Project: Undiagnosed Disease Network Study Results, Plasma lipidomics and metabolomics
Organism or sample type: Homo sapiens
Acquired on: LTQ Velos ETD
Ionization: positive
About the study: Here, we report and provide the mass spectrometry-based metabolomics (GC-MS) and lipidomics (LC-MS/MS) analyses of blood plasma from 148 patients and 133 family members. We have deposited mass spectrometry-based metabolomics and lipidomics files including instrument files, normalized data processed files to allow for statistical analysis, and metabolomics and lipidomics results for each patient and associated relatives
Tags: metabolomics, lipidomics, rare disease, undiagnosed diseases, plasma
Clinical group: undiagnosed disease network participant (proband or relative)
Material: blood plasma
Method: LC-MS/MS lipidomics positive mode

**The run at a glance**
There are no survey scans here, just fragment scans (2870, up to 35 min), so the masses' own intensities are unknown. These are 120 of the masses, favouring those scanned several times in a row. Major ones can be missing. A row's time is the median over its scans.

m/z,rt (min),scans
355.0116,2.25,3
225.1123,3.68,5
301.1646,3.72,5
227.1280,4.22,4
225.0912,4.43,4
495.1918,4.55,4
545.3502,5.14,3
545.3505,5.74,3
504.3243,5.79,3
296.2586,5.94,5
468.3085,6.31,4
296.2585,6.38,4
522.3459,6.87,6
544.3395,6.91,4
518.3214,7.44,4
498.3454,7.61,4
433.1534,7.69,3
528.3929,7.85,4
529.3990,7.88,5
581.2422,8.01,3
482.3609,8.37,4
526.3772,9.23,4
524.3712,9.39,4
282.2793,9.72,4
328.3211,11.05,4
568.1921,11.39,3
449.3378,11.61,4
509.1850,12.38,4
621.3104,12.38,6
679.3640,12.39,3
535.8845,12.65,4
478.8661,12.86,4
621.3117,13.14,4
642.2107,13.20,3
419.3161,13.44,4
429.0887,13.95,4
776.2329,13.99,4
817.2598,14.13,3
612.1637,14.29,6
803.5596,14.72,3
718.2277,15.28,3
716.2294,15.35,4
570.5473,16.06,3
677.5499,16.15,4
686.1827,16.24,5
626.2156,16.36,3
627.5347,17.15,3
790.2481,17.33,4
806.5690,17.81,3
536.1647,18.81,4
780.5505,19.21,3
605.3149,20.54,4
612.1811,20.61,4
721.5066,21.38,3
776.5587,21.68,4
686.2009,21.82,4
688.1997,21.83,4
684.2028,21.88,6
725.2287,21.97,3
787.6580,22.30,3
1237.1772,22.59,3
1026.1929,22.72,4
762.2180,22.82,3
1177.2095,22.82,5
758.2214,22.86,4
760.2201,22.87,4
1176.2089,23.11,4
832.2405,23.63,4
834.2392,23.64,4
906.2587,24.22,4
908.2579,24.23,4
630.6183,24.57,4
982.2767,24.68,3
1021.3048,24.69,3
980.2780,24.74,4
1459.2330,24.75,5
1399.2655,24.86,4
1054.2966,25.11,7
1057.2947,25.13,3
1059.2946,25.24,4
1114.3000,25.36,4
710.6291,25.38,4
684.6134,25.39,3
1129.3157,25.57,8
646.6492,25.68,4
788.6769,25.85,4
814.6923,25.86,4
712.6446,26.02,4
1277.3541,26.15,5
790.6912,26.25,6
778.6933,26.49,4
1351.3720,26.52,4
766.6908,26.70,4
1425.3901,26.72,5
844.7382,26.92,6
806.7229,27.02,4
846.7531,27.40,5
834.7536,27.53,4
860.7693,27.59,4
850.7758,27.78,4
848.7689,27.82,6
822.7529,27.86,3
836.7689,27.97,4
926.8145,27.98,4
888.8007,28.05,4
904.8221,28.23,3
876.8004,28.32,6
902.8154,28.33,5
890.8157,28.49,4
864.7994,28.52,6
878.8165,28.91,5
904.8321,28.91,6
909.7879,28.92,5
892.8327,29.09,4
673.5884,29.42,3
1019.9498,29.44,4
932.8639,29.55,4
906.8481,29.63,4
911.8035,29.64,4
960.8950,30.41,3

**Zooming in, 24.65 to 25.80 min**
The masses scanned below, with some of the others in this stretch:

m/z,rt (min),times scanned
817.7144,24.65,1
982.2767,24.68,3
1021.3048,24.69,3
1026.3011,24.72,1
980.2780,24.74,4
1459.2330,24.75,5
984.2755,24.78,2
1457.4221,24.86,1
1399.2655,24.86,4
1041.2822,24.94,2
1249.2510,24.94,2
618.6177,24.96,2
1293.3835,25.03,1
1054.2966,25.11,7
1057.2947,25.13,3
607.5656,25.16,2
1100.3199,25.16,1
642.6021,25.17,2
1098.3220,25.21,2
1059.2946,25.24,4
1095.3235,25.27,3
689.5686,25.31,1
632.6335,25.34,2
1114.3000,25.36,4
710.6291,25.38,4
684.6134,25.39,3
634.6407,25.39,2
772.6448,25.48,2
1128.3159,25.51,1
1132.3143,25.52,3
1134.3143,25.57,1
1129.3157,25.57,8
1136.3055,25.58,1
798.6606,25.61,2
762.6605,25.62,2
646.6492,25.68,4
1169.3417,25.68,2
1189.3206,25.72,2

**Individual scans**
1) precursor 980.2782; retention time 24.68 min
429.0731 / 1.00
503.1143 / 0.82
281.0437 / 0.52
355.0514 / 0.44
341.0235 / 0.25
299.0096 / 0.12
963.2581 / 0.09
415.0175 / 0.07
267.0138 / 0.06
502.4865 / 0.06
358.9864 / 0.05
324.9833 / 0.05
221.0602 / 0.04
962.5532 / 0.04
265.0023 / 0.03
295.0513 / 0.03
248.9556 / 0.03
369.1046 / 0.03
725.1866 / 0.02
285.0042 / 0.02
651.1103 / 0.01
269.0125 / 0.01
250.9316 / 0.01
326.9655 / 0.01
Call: C45H51NNaO22+; most likely C45H51NO22 as [M+Na]+. No structure assigned. This scan alone may not settle the call. Estimated probability 0.89.
Peak assignments:
221.0602 C15H9O2+
267.0138 C11H7O8+
281.0437 C16H9O5+
358.9864 C10H8NaO13+

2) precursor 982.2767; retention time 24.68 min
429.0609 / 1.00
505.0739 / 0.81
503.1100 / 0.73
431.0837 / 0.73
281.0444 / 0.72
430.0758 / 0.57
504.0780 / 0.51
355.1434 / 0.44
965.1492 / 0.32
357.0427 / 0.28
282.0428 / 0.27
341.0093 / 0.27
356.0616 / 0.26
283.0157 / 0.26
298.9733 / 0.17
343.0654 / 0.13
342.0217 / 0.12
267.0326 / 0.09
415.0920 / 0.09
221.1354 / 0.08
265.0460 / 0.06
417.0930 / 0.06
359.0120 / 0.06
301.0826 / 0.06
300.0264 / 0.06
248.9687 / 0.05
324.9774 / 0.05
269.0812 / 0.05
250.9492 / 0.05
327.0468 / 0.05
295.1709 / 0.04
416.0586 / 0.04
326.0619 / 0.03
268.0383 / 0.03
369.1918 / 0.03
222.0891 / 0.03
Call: Tentative composition C43H52NO25+. This scan alone may not settle the call. Estimated probability 0.72.
Peak assignments:
269.0812 C16H13O4+
281.0444 C16H9O5+
283.0157 C7H9NO11+•
342.0217 C13H10O11+•
343.0654 C14H15O10+
356.0616 C14H14NO10+
415.0920 C10H23O17+
429.0609 C24H13O8+
430.0758 C20H16NO10+
503.1100 C13H27O20+
504.0780 C22H18NO13+

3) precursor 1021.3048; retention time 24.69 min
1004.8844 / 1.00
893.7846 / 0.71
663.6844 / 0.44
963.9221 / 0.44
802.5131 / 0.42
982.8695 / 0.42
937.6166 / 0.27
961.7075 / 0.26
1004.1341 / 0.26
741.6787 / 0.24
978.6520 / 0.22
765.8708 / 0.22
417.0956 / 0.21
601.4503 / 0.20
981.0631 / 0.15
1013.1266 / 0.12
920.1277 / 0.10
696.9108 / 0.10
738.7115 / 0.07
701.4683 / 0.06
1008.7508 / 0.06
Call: Tentative composition C47H54N2NaO22+. This ion alone may not settle the call. Much of the strong signal is not assigned to this ion.

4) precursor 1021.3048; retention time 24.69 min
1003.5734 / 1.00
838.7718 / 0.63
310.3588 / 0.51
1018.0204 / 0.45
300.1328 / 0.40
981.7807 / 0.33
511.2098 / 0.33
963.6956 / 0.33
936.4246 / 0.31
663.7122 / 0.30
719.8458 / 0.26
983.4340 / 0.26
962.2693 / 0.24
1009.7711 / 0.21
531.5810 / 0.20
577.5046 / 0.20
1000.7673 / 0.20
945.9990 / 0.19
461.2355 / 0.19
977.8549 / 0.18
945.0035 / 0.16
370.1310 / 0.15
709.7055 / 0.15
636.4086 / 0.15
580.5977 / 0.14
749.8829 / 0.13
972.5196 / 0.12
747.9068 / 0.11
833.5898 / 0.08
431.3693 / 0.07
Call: Tentative composition C47H54N2NaO22+. This ion alone may not settle the call.

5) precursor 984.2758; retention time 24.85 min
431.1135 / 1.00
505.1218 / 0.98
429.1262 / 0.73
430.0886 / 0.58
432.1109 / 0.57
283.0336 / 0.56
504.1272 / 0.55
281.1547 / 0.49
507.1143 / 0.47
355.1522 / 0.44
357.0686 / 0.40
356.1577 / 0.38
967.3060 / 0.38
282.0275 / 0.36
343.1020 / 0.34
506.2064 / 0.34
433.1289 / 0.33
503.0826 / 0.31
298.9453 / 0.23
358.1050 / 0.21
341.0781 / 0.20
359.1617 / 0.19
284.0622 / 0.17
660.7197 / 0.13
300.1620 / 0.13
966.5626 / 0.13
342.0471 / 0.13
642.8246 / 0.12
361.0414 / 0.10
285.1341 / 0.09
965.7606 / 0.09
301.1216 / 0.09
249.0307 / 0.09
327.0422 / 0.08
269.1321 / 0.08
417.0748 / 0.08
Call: Reads as siloxane background ion. This scan alone may not settle the call. Estimated probability 0.93.

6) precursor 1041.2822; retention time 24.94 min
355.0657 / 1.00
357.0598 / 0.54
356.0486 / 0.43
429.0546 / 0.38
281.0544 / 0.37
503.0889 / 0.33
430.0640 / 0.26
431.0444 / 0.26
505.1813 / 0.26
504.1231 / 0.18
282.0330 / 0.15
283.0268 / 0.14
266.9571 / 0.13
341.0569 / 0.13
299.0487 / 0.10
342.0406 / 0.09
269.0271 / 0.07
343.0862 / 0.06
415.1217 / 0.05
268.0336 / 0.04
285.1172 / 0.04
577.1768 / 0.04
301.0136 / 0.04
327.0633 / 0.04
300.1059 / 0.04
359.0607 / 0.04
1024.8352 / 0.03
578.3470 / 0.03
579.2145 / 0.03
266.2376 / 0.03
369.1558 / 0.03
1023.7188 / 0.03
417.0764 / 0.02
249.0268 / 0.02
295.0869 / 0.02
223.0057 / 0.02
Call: Reads as siloxane background ion. This scan alone may not settle the call. Estimated probability 0.93.

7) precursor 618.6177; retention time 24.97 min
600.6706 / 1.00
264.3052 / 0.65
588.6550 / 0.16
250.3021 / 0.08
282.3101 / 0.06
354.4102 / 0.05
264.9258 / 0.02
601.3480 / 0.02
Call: Composition C41H80NO2+; not identified further. This scan alone may not settle the call. Much of the strong signal is not assigned to this ion.

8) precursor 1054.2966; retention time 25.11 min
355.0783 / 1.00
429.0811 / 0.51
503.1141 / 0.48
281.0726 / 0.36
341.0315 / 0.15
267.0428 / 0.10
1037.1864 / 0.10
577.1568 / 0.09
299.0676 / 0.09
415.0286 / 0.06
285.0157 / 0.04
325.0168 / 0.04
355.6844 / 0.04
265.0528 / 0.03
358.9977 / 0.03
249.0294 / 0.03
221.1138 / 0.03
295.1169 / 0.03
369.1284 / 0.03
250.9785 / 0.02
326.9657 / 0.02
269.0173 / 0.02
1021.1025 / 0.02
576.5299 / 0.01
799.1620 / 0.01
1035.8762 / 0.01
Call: Reads as siloxane background ion. This scan alone may not settle the call. Estimated probability 0.93.

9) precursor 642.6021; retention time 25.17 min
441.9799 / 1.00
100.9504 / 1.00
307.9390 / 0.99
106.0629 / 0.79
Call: Tentative composition C39H80NO5+.

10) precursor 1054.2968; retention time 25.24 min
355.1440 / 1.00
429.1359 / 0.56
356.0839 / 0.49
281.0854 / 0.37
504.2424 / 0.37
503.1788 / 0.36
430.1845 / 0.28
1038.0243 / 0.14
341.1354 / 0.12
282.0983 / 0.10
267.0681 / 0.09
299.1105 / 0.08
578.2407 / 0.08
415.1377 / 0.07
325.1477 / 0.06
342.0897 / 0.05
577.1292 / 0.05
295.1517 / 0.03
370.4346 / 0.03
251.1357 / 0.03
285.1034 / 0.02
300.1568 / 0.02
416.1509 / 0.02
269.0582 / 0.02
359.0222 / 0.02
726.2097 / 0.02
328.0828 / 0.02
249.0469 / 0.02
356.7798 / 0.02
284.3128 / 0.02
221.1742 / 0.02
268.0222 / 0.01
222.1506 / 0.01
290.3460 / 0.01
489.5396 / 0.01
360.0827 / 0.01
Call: Reads as siloxane background ion. This scan alone may not settle the call. Estimated probability 0.93.

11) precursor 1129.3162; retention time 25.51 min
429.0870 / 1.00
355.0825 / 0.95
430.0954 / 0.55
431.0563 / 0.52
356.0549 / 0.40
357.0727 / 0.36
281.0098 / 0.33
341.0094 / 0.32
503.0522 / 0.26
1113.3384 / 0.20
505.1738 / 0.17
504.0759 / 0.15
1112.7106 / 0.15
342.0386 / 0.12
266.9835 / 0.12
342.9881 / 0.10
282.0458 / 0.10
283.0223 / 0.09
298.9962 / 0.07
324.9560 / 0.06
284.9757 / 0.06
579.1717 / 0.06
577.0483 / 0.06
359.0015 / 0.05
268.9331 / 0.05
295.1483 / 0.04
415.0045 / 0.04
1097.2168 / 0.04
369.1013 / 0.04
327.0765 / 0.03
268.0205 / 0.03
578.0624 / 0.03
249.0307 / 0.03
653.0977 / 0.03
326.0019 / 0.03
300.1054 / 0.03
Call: Reads as siloxane background ion. This scan alone may not settle the call. Estimated probability 0.93.

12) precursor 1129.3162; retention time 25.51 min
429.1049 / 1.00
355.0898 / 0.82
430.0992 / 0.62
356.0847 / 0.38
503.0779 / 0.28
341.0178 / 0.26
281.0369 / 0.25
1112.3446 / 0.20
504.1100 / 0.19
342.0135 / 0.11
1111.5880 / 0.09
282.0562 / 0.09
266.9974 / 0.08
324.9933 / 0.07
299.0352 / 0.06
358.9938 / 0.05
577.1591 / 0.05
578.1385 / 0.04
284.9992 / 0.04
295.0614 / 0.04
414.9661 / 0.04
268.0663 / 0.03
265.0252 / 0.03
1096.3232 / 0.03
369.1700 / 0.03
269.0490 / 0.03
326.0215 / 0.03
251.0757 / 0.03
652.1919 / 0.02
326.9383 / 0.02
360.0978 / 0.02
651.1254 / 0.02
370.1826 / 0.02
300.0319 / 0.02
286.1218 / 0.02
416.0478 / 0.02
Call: Reads as siloxane background ion. This scan alone may not settle the call. Estimated probability 0.93.

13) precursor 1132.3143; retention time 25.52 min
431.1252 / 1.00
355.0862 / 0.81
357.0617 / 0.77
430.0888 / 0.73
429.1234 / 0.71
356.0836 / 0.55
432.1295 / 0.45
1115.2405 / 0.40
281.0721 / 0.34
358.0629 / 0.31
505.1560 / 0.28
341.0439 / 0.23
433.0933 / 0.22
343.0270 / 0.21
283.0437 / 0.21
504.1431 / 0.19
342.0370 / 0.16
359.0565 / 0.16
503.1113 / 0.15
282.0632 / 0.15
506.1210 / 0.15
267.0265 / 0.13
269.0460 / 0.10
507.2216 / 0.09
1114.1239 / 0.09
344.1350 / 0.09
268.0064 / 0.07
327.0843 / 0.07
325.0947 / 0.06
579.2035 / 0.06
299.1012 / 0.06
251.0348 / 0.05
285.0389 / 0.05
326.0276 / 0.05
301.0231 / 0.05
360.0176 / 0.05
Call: Reads as siloxane background ion. This scan alone may not settle the call. Estimated probability 0.93.

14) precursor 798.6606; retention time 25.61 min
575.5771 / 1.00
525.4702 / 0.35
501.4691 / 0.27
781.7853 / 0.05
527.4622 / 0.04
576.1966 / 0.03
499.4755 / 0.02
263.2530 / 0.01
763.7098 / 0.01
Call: Tentative composition C50H88NO6+.
Peak assignments:
575.5771 C39H75O2+

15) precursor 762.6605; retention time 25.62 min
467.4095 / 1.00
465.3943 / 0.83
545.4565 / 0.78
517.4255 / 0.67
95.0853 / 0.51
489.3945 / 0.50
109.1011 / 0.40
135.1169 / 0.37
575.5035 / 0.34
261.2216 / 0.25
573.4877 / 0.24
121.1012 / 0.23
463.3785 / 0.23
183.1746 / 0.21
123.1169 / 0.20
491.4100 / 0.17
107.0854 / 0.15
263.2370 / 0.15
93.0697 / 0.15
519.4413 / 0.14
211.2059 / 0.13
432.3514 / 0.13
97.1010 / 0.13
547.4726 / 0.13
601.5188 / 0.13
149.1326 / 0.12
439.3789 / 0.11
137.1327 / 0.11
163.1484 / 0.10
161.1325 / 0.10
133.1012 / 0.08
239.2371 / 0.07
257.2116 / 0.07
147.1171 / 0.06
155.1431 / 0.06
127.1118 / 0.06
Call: triacylglycerol; TG 44:3; C47H84O6; [M+NH4]+. Sum composition; the individual chains are not resolved.
Peak assignments:
93.0697 C7H9+
95.0853 C7H11+
97.1010 C7H13+
107.0854 C8H11+
109.1011 C8H13+
121.1012 C9H13+
123.1169 C9H15+
127.1118 C8H15O+
133.1012 C10H13+
135.1169 C10H15+
137.1327 C10H17+
147.1171 C11H15+
149.1326 C11H17+
155.1431 C10H19O+
161.1325 C12H17+
163.1484 C12H19+
183.1746 C12H23O+
211.2059 C14H27O+
239.2371 C16H31O+
257.2116 C15H29O3+
261.2216 C18H29O+
263.2370 C18H31O+
439.3789 C27H51O4+
463.3785 C29H51O4+
465.3943 C29H53O4+
467.4095 C29H55O4+
489.3945 C31H53O4+
491.4100 C31H55O4+
517.4255 C33H57O4+
519.4413 C33H59O4+
545.4565 C35H61O4+
547.4726 C35H63O4+
573.4877 C37H65O4+
575.5035 C37H67O4+
601.5188 C39H69O4+

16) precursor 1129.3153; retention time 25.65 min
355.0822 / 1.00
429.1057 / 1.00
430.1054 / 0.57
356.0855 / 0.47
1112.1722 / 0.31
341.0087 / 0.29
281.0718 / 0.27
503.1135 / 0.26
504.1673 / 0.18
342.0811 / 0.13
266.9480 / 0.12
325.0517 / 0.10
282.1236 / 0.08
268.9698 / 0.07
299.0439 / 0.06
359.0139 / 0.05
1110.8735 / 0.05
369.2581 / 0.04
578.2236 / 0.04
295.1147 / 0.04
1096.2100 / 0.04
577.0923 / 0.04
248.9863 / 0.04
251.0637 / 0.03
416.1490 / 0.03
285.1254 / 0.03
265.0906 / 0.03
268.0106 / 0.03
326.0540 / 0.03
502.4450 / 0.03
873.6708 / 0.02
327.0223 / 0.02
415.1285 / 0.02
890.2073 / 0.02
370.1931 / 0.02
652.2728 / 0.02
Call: Reads as siloxane background ion. This scan alone may not settle the call. Estimated probability 0.93.

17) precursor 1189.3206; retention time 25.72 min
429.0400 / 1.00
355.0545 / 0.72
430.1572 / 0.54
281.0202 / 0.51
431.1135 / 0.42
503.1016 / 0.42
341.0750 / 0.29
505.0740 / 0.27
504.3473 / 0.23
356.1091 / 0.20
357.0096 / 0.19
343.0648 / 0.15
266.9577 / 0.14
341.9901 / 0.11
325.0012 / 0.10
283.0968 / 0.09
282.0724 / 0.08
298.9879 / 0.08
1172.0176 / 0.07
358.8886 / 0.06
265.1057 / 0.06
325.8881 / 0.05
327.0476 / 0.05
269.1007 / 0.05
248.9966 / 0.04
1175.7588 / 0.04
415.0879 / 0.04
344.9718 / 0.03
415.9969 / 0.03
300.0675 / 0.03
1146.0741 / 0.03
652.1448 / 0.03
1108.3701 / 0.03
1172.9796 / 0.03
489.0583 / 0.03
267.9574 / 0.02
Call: Tentative composition C54H61O30+. Estimated probability 0.51.
Peak assignments:
283.0968 C17H15O4+
343.0648 C14H15O10+
356.1091 C16H20O9+•
357.0096 C13H9O12+
415.0879 C17H19O12+
430.1572 C30H22O3+•
431.1135 C25H19O7+
503.1016 C20H23O15+

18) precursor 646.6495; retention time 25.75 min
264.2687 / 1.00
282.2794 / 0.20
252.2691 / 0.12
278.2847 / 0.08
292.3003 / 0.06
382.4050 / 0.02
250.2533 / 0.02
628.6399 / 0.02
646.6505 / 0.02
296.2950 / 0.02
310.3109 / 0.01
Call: Level 3: Cer 18:1;O2/25:0 | C43H85NO3 | [M+H-H2O]+. Double-bond positions are not determined.
Peak assignments:
252.2691 C17H34N+
264.2687 C18H34N+
278.2847 C19H36N+
282.2794 C18H36NO+
292.3003 C20H38N+
646.6505 C43H84NO2+ precursor

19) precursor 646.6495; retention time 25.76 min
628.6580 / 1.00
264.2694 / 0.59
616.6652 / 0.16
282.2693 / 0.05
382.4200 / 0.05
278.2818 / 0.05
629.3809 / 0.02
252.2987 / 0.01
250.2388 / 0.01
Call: Cer 18:1;O2/25:0, C43H85NO3, [M+H-H2O]+; ceramide by its class-specific fragments.
Peak assignments:
264.2694 C18H34N+

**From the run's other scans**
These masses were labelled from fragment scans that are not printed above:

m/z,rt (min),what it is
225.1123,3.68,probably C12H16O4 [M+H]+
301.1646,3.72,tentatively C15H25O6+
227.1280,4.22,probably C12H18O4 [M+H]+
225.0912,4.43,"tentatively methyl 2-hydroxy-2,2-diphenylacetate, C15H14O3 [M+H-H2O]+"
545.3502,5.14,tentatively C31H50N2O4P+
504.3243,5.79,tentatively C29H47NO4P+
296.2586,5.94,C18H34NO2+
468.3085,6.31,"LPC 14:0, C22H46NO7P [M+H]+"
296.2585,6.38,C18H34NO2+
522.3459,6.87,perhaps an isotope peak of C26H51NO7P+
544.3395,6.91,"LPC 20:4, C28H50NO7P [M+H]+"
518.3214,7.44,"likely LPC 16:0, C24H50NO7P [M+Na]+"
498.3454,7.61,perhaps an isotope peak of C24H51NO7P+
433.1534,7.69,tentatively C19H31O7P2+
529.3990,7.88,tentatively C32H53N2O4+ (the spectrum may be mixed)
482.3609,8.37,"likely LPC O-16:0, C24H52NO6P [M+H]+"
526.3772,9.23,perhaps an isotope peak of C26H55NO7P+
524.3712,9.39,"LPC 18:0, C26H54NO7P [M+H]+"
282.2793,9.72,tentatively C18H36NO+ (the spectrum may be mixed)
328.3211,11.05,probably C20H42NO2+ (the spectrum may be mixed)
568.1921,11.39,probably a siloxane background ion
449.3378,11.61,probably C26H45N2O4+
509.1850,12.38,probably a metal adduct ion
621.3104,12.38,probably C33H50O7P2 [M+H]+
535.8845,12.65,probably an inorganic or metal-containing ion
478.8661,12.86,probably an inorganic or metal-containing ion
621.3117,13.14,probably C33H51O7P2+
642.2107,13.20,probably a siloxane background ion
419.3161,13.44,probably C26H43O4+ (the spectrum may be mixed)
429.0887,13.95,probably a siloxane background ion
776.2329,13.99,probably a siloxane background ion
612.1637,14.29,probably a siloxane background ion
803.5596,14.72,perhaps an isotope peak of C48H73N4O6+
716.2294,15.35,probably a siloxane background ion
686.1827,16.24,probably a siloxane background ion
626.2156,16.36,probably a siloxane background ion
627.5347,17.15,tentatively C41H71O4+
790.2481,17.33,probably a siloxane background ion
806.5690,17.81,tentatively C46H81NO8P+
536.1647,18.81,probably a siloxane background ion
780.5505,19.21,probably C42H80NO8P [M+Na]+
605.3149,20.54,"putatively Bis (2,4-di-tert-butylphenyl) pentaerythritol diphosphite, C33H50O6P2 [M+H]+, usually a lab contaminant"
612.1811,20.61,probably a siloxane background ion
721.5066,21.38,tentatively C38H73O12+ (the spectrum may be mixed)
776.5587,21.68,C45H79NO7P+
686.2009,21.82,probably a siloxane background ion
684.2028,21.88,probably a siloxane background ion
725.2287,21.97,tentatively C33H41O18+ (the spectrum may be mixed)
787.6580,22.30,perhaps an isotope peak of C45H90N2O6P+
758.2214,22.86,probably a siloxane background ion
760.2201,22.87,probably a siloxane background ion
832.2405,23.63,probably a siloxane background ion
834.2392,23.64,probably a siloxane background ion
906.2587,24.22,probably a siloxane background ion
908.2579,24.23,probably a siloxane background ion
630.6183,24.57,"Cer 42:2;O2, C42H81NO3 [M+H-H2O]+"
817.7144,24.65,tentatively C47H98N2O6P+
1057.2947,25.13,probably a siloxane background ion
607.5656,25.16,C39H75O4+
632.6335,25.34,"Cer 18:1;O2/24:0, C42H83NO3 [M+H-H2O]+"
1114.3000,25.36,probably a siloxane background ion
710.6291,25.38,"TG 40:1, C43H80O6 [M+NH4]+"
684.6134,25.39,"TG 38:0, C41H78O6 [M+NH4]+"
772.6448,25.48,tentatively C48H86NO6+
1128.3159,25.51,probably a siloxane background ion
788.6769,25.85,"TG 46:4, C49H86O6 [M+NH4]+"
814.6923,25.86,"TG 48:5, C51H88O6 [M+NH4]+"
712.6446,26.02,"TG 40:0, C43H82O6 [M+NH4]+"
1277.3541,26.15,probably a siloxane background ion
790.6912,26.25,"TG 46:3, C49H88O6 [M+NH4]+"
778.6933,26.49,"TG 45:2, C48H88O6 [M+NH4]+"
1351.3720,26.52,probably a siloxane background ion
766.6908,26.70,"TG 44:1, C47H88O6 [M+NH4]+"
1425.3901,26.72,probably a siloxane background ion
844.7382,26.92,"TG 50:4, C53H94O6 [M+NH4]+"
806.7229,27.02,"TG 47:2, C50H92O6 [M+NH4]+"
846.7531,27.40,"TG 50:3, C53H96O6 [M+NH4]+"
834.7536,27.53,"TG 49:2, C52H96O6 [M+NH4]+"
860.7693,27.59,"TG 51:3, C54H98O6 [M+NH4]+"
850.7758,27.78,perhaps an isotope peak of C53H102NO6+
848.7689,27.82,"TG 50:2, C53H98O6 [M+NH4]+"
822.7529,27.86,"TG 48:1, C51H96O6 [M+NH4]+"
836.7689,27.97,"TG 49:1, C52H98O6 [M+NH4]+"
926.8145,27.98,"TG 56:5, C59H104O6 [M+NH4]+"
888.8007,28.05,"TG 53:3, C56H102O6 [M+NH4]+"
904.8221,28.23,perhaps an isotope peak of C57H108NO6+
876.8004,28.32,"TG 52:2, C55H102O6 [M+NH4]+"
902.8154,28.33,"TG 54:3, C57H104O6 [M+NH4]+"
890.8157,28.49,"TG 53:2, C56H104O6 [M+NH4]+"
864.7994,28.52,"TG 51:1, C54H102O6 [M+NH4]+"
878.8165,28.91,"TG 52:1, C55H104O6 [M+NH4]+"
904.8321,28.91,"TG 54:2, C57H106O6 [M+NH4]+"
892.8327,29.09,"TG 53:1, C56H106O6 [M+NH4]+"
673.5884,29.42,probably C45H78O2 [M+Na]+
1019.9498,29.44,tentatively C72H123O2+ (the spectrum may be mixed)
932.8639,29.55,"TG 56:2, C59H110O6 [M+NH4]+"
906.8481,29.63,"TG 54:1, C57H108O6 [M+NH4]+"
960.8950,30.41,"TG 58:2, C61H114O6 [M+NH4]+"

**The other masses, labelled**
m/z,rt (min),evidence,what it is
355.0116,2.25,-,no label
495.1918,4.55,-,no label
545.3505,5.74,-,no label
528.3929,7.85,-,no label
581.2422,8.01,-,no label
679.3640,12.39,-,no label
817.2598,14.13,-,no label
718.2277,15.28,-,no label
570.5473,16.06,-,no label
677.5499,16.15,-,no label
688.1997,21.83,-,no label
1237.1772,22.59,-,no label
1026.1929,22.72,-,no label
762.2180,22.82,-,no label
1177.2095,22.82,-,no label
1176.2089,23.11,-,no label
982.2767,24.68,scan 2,tentatively C43H52NO25+
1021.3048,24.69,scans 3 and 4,tentatively C47H54N2NaO22+ (the spectrum may be mixed)
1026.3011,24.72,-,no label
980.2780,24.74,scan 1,probably C45H51NO22 [M+Na]+
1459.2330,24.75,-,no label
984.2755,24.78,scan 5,probably a siloxane background ion
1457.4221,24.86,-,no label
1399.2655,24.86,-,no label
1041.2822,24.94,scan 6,probably a siloxane background ion
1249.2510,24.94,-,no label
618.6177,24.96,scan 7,probably C41H80NO2+ (the spectrum may be mixed)
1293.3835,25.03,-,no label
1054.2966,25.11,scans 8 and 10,probably a siloxane background ion
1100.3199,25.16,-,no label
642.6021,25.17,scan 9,tentatively C39H80NO5+
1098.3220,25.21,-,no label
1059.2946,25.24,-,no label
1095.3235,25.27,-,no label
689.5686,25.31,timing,probably [M+Na]+ of the molecule that gives 684.6134 (TG 38:0)
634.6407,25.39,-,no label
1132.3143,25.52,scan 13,probably a siloxane background ion
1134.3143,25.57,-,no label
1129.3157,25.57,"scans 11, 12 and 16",probably a siloxane background ion
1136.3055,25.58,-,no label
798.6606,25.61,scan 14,tentatively C50H88NO6+
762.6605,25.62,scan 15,"TG 44:3, C47H84O6 [M+NH4]+"
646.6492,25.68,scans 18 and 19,"Cer 18:1;O2/25:0, C43H85NO3 [M+H-H2O]+"
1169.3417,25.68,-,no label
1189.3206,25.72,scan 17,tentatively C54H61O30+
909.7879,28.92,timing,probably [M+Na]+ of the molecule that gives 904.8321 (TG 54:2)
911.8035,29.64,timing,probably [M+Na]+ of the molecule that gives 906.8481 (TG 54:1)

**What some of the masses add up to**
- At 25.39 min, 2 masses probably come from one molecule, TG 38:0 (C41H78O6): 684.6134 [M+NH4]+ and 689.5686 [M+Na]+.
- At 28.91 min, 2 masses probably come from one molecule, TG 54:2 (C57H106O6): 904.8321 [M+NH4]+ and 909.7879 [M+Na]+.
- At 29.63 min, 2 masses probably come from one molecule, TG 54:1 (C57H108O6): 906.8481 [M+NH4]+ and 911.8035 [M+Na]+.